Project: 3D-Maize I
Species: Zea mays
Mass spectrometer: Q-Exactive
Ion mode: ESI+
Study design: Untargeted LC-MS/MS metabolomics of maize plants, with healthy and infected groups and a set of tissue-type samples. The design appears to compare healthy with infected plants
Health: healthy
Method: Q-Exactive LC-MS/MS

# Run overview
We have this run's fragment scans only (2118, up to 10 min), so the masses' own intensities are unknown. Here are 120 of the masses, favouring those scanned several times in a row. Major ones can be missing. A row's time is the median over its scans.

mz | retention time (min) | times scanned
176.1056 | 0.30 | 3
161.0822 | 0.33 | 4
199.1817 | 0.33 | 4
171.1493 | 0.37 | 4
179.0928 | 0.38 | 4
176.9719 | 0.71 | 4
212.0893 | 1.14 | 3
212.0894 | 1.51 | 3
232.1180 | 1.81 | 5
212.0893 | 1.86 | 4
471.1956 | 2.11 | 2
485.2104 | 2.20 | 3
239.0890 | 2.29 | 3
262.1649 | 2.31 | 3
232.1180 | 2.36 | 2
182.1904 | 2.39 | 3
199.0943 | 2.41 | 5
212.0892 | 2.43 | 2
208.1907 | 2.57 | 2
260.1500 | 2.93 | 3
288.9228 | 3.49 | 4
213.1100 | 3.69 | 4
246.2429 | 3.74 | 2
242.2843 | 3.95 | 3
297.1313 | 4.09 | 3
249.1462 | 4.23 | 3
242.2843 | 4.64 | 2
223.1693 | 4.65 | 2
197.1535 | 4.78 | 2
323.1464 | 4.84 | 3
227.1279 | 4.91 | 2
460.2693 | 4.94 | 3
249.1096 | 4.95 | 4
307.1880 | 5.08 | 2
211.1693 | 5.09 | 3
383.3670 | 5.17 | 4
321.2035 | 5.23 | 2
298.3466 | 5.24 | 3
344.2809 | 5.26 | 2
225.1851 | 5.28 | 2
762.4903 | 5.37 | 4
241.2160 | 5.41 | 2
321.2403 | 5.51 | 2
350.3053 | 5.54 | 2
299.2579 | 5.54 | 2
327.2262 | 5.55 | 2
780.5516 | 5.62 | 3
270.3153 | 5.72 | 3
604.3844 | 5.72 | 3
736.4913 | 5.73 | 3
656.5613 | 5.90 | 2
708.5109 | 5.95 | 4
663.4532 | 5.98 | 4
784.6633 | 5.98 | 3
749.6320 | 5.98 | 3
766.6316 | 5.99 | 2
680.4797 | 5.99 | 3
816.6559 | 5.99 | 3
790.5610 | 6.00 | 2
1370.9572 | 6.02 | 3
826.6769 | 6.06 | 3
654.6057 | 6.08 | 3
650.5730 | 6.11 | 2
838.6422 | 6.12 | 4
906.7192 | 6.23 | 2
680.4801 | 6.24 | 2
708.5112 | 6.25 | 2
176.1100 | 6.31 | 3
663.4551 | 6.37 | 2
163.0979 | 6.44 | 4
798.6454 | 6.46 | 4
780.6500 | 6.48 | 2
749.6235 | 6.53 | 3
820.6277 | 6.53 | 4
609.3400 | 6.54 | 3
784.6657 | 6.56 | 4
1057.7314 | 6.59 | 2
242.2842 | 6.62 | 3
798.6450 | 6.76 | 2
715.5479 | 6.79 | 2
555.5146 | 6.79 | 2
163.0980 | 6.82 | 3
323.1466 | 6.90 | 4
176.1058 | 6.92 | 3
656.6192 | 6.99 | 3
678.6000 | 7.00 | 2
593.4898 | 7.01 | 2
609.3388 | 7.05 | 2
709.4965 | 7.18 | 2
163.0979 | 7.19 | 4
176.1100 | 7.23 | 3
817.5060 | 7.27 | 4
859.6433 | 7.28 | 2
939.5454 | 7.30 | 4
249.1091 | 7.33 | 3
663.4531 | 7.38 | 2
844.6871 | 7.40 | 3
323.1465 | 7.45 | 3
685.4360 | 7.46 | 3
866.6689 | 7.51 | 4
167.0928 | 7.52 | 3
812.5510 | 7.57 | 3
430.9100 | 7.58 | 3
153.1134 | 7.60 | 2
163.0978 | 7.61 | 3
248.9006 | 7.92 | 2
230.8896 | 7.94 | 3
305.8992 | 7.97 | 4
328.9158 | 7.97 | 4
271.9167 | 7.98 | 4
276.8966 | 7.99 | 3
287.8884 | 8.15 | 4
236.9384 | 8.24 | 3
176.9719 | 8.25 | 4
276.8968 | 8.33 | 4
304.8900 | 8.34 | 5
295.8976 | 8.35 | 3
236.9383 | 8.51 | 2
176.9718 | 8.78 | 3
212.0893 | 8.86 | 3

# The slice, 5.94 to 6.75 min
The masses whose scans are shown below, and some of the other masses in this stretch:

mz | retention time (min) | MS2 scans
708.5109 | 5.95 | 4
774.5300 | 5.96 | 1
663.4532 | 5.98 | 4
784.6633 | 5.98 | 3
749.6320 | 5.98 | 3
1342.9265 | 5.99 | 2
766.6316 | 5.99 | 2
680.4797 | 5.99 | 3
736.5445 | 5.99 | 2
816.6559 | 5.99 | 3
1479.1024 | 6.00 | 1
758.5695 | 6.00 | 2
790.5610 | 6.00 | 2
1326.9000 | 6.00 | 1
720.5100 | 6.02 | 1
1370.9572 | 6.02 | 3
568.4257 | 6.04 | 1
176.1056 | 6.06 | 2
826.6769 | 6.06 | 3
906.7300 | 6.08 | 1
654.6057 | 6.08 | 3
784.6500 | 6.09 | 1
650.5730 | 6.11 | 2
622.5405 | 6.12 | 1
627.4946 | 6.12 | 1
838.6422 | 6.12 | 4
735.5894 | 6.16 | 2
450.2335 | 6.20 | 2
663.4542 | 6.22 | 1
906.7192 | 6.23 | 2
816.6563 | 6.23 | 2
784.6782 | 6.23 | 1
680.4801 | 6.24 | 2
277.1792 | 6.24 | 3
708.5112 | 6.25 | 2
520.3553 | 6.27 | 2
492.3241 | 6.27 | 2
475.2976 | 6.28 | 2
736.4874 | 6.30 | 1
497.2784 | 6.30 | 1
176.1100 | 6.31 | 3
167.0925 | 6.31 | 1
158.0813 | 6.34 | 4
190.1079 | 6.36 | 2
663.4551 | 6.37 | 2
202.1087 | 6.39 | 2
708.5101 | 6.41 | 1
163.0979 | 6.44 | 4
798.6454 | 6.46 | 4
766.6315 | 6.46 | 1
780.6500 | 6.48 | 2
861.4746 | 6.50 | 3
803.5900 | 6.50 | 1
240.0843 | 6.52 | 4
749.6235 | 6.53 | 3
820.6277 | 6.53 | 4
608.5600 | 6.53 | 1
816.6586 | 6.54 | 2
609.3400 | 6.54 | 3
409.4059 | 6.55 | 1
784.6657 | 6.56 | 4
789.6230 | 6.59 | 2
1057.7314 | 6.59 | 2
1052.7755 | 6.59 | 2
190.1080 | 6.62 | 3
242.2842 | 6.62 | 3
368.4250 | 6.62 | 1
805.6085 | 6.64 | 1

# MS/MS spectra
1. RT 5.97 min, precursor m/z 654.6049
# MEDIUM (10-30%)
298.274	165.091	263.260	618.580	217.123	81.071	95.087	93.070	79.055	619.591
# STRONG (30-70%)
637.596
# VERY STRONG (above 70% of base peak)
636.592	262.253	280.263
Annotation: Fragments with one fitting formula: 93.070 C7H9+, 79.055 C6H7+.

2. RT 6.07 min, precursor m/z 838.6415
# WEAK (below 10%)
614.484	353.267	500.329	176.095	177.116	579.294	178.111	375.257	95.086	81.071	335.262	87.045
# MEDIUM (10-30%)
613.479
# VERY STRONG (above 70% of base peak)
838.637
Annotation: Tentative composition C46H89NNaO10+. Another ion of the same compound would help confirm this.

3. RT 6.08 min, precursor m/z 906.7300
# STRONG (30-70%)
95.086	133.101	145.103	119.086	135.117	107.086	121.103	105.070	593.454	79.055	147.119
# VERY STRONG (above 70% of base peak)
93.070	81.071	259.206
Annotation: Tentative composition C54H101NO7P+. This spectrum alone may not be enough to confirm it.
Fragment ions:
- 259.206: C18H27O+
- 135.117: C10H15+
- 133.101: C10H13+
- 119.086: C9H11+
- 107.086: C8H11+
- 105.070: C8H9+
- 95.086: C7H11+
- 93.070: C7H9+
- 81.071: C6H9+
- 79.055: C6H7+

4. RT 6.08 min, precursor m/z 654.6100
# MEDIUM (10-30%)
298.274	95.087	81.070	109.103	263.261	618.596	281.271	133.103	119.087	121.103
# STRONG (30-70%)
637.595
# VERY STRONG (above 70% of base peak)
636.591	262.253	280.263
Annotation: Fragments with one fitting formula: 81.070 C6H9+.

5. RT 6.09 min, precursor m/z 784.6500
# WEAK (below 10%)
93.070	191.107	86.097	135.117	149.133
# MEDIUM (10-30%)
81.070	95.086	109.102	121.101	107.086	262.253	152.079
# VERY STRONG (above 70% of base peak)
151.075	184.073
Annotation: Fragments with one fitting formula: 149.133 C11H17+, 135.117 C10H15+, 121.101 C9H13+, 109.102 C8H13+, 107.086 C8H11+, 95.086 C7H11+, 93.070 C7H9+, 86.097 C5H12N+, 81.070 C6H9+.

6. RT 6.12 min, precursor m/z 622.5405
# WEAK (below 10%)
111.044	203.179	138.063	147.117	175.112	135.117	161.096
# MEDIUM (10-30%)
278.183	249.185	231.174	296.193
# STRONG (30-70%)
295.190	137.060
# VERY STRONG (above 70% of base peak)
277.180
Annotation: Tentative composition C38H72NO5+. This scan alone may not settle the call.

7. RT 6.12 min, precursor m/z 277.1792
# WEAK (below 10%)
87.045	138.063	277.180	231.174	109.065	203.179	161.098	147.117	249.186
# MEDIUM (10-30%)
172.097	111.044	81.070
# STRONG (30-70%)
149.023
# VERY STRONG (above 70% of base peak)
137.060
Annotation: C17H25O3+; most likely C17H24O3 as [M+H]+. No structure assigned.
Fragment ions:
- 277.180: precursor
- 249.186: C16H25O2+
- 231.174: C16H23O+
- 203.179: C15H23+
- 149.023: C8H5O3+
- 147.117: C11H15+
- 137.060: C8H9O2+
- 111.044: C6H7O2+
- 109.065: C7H9O+
- 81.070: C6H9+

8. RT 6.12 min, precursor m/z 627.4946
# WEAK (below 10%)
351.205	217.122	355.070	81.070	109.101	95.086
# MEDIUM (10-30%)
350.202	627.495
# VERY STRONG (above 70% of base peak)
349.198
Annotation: Tentative composition C38H68NaO5+. Another ion of the same compound would help confirm this.

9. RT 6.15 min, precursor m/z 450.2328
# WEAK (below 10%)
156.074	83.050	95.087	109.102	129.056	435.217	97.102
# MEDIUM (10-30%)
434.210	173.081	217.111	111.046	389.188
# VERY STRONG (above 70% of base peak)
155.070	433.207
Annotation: [M+NH4]+ of C20H32O10, probably 1,4,7,14,17,20-hexaoxacyclohexacosane-8,13,21,26-tetrone, O=C1CCCCC(=O)OCCOCCOC(=O)CCCCC(=O)OCCOCCO1. Likely class: Carboxylic acids and derivatives.
Ranked candidates for C20H32O10 [M+NH4]+:
- 1,4,7,14,17,20-hexaoxacyclohexacosane-8,13,21,26-tetrone, O=C1CCCCC(=O)OCCOCCOC(=O)CCCCC(=O)OCCOCCO1: 0.74
- something else: 0.26
Fragment ions:
- 433.207: C20H33O10+
- 217.111: C13H15NO2+•
- 173.081: C8H13O4+
- 155.070: C8H11O3+
- 109.102: C8H13+
- 83.050: C5H7O+

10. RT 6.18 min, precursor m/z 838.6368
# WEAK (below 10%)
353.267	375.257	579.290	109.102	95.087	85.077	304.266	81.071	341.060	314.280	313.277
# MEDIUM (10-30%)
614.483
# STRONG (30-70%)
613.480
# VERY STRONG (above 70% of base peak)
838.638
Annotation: Tentative composition C46H89NNaO10+. Another ion of the same compound would help confirm this.

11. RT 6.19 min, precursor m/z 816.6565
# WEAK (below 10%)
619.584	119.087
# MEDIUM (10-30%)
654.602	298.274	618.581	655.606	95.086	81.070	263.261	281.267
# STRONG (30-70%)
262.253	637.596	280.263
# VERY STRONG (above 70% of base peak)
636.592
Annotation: Tentative composition C46H90NO10+. This scan alone may not settle the call.

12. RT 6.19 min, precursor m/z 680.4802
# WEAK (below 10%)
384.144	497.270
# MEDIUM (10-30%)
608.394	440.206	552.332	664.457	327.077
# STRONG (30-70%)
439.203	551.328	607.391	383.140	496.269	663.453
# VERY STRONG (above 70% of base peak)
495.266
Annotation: Tentative composition C42H67NO4P+. This scan alone may not settle the call.

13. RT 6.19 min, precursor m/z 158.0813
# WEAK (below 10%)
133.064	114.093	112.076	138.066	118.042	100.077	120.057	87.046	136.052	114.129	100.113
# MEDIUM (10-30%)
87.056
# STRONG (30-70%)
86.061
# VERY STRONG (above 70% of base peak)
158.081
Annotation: Tentative composition C7H12NO3+.

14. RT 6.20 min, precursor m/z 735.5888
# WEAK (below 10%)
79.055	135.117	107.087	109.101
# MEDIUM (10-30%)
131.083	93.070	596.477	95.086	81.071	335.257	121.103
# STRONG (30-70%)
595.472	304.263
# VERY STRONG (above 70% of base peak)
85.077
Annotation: Fragments with one fitting formula: 135.117 C10H15+, 109.101 C8H13+, 95.086 C7H11+, 93.070 C7H9+, 85.077 C4H9N2+, 81.071 C6H9+, 79.055 C6H7+.

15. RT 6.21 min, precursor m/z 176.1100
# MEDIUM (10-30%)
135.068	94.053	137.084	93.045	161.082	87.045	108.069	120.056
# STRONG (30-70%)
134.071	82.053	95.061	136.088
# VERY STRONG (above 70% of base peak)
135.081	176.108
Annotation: Unknown.

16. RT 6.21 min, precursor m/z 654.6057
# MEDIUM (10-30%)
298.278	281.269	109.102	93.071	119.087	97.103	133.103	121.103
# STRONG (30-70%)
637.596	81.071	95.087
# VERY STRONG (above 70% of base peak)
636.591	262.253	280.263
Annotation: Fragments with one fitting formula: 121.103 C9H13+, 119.087 C9H11+, 109.102 C8H13+, 93.071 C7H9+, 81.071 C6H9+.

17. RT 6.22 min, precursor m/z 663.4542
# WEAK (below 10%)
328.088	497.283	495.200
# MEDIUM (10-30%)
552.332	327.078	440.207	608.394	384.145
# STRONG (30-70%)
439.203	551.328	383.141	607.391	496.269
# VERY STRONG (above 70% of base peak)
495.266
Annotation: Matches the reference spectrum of Tris(2,4-di-tert-butylphenyl)phosphate. Formula C42H63O4P, ion [M+H]+, structure CC(C)(C)c1ccc(OP(=O)(Oc2ccc(C(C)(C)C)cc2C(C)(C)C)Oc2ccc(C(C)(C)C)cc2C(C)(C)C)c(C(C)(C)C)c1.
Fragment ions:
- 607.391: C38H56O4P+
- 551.328: C34H48O4P+
- 495.266: C30H40O4P+
- 439.203: C26H32O4P+
- 383.141: C22H24O4P+
- 327.078: C18H16O4P+

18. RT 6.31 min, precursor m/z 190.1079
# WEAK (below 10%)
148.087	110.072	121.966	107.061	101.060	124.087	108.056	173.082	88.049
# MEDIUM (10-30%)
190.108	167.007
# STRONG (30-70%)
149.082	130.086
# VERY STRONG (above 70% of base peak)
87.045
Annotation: The ion is C8H16NO4+.
Fragment ions:
- 190.108: precursor
- 173.082: C8H13O4+
- 149.082: C6H13O4+
- 130.086: C6H12NO2+
- 101.060: C5H9O2+
- 87.045: C4H7O2+

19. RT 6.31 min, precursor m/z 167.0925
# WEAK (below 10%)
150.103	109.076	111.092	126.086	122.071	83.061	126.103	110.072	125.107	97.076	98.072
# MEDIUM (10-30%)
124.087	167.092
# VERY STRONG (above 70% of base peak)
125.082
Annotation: C7H11N4O+; most likely C7H10N4O as [M+H]+. No structure assigned. Likely class: Organonitrogen compounds.
Ranked candidates for C7H10N4O [M+H]+:
- CC(=O)Nc1nc(C)nc(C)n1 (in silico): 0.06
- CC(=O)Nc1nnc(C)c(C)n1 (in silico): 0.05
- N-[6-(methylamino)pyrimidin-4-yl]acetamide, CNc1cc(NC(C)=O)ncn1: 0.04
- something else: 0.85
Fragment ions:
- 167.092: precursor
- 125.082: C5H9N4+
- 124.087: C6H10N3+
- 122.071: C6H8N3+
- 111.092: C6H11N2+
- 109.076: C6H9N2+

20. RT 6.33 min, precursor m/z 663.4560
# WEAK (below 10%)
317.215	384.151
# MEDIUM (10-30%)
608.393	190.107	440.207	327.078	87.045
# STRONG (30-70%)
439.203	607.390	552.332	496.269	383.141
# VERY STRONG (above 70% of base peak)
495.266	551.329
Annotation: Level 2: Tris(2,4-di-tert-butylphenyl)phosphate | C42H63O4P | [M+H]+ | CC(C)(C)c1ccc(OP(=O)(Oc2ccc(C(C)(C)C)cc2C(C)(C)C)Oc2ccc(C(C)(C)C)cc2C(C)(C)C)c(C(C)(C)C)c1. Compound class: Organic phosphoric acids and derivatives.
Fragment ions:
- 551.329: C34H48O4P+
- 439.203: C26H32O4P+
- 383.141: C22H24O4P+
- 327.078: C18H16O4P+

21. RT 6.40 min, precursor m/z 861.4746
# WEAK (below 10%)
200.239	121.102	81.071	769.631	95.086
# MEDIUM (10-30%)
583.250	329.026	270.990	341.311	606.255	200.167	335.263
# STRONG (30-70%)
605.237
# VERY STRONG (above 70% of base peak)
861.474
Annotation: Fragments with one fitting formula: 121.102 C9H13+, 95.086 C7H11+.

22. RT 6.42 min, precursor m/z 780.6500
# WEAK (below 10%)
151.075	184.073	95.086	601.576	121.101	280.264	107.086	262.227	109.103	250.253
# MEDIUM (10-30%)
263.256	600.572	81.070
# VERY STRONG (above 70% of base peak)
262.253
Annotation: Fragments with one fitting formula: 121.101 C9H13+, 107.086 C8H11+, 95.086 C7H11+, 81.070 C6H9+.

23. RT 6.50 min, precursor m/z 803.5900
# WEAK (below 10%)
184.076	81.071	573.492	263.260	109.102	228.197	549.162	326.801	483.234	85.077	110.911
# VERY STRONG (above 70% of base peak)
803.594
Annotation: Tentative composition C43H84N2O9P+.
Fragment ions:
- 803.594: precursor
- 573.492: C37H65O4+
- 228.197: C13H26NO2+
- 184.076: C12H10NO+
- 109.102: C8H13+
- 85.077: C4H9N2+
- 81.071: C6H9+

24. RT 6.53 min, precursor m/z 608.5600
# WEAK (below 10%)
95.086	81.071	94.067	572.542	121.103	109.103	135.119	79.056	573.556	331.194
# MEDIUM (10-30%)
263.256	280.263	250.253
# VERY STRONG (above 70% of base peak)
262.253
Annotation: Fragments with one fitting formula: 95.086 C7H11+, 81.071 C6H9+.

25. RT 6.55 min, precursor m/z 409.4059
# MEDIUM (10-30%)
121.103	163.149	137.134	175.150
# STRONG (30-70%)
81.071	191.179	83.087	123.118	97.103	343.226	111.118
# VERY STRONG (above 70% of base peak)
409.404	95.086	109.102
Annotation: Fragments with one fitting formula: 163.149 C12H19+, 137.134 C10H17+, 109.102 C8H13+, 95.086 C7H11+, 81.071 C6H9+. Formula candidates: C27H53O2+, score 0.39.

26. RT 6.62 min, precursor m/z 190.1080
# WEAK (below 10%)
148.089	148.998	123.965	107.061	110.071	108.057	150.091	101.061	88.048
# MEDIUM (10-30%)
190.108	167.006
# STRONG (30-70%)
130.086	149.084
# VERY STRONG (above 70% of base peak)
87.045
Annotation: The ion is C8H16NO4+.
Fragment ions:
- 190.108: precursor
- 130.086: C6H12NO2+
- 87.045: C4H7O2+

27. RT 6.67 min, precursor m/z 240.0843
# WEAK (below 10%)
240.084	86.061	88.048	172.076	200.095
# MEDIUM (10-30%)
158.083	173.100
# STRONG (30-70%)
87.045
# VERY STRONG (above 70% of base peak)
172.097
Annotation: C9H15NNaO5+; most likely C9H15NO5 as [M+Na]+. No structure assigned. Likely class: Carboxylic acids and derivatives. Another ion of the same compound would help confirm this.
Fragment ions:
- 240.084: precursor
- 172.097: C8H14NO3+
- 87.045: C4H7O2+
- 86.061: C4H8NO+

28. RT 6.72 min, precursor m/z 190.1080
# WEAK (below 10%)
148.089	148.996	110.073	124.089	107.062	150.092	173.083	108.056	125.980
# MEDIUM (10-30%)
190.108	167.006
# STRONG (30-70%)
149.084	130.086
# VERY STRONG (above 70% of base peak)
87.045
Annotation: The ion is C8H16NO4+.
Fragment ions:
- 190.108: precursor
- 173.083: C8H13O4+
- 130.086: C6H12NO2+
- 87.045: C4H7O2+

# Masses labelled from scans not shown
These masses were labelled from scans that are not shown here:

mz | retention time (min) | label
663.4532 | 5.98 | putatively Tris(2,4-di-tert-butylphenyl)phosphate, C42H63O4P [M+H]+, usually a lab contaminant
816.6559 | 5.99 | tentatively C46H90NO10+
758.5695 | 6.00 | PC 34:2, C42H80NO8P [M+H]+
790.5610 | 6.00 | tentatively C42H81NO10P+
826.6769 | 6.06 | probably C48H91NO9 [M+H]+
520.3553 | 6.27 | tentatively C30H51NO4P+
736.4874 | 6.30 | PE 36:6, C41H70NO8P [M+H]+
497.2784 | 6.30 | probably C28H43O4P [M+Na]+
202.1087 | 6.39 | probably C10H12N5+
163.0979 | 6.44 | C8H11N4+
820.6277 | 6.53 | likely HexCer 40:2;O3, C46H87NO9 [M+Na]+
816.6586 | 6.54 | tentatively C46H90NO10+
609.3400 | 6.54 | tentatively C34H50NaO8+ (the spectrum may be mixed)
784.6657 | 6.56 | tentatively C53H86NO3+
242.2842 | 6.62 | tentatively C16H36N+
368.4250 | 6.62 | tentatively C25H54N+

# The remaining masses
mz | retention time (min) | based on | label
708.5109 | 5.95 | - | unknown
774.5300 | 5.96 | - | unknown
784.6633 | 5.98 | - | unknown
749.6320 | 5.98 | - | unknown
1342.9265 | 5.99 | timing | probably [2M+NH4]+ of the molecule that gives 663.4532 (putatively Tris(2,4-di-tert-butylphenyl)phosphate), usually a lab contaminant
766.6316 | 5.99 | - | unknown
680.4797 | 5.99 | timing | probably [M+NH4]+ of the molecule that gives 663.4532 (putatively Tris(2,4-di-tert-butylphenyl)phosphate), usually a lab contaminant
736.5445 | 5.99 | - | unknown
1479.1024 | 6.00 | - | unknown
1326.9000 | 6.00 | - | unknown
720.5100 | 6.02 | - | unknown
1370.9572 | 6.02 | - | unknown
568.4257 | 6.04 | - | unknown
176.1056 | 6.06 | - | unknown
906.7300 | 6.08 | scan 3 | tentatively C54H101NO7P+
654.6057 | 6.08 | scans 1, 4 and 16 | unknown
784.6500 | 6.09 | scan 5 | unknown
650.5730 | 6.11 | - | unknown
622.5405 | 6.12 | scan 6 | tentatively C38H72NO5+
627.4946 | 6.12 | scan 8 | tentatively C38H68NaO5+
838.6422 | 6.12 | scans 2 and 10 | tentatively C46H89NNaO10+
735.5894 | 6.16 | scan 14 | unknown
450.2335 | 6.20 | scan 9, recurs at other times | likely 1,4,7,14,17,20-hexaoxacyclohexacosane-8,13,21,26-tetrone, C20H32O10 [M+NH4]+, usually a lab contaminant (perhaps background, or a peak's tail)
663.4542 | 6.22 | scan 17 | putatively Tris(2,4-di-tert-butylphenyl)phosphate, C42H63O4P [M+H]+, usually a lab contaminant
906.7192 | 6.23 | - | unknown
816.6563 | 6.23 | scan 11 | tentatively C46H90NO10+
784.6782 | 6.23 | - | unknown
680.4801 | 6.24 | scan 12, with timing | probably [M+NH4]+ of the molecule that gives 663.4542 (putatively Tris(2,4-di-tert-butylphenyl)phosphate), usually a lab contaminant
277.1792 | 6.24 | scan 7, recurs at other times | probably C17H24O3 [M+H]+ (perhaps background, or a peak's tail)
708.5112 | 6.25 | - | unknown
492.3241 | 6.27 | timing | probably [M+NH4]+ of the molecule that gives 497.2784 (C28H43O4P)
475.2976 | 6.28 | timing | probably [M+H]+ of the molecule that gives 497.2784 (C28H43O4P)
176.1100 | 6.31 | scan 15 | unknown
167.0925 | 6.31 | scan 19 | probably C7H10N4O [M+H]+
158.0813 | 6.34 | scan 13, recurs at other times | tentatively C7H12NO3+ (perhaps background, or a peak's tail)
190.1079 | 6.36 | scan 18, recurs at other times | C8H16NO4+ (perhaps background, or a peak's tail)
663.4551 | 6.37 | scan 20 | putatively Tris(2,4-di-tert-butylphenyl)phosphate, C42H63O4P [M+H]+, usually a lab contaminant
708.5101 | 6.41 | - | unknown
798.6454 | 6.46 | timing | probably [M+H]+ of the molecule that gives 820.6277 (likely HexCer 40:2;O3)
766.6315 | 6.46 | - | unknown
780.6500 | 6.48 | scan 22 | unknown
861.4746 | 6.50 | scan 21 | unknown
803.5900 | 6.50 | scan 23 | tentatively C43H84N2O9P+
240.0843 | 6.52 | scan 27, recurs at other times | probably C9H15NO5 [M+Na]+ (perhaps background, or a peak's tail)
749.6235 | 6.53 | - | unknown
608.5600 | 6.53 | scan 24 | unknown
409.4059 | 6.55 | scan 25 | unknown
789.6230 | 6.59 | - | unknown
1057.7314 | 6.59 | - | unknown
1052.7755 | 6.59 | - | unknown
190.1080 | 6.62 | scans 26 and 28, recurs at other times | C8H16NO4+ (perhaps background, or a peak's tail)
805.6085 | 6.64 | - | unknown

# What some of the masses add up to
- At 5.98 min, 3 masses probably come from one molecule, putatively Tris(2,4-di-tert-butylphenyl)phosphate (C42H63O4P), usually a lab contaminant: 663.4532 [M+H]+, 680.4797 [M+NH4]+ and 1342.9265 [2M+NH4]+.
- At 6.22 min, 2 masses probably come from one molecule, putatively Tris(2,4-di-tert-butylphenyl)phosphate (C42H63O4P), usually a lab contaminant: 663.4542 [M+H]+ and 680.4801 [M+NH4]+.
- At 6.30 min, 3 masses probably come from one molecule, C28H43O4P: 497.2784 [M+Na]+, 475.2976 [M+H]+ and 492.3241 [M+NH4]+.
- At 6.53 min, 2 masses probably come from one molecule, likely HexCer 40:2;O3 (C46H87NO9): 820.6277 [M+Na]+ and 798.6454 [M+H]+.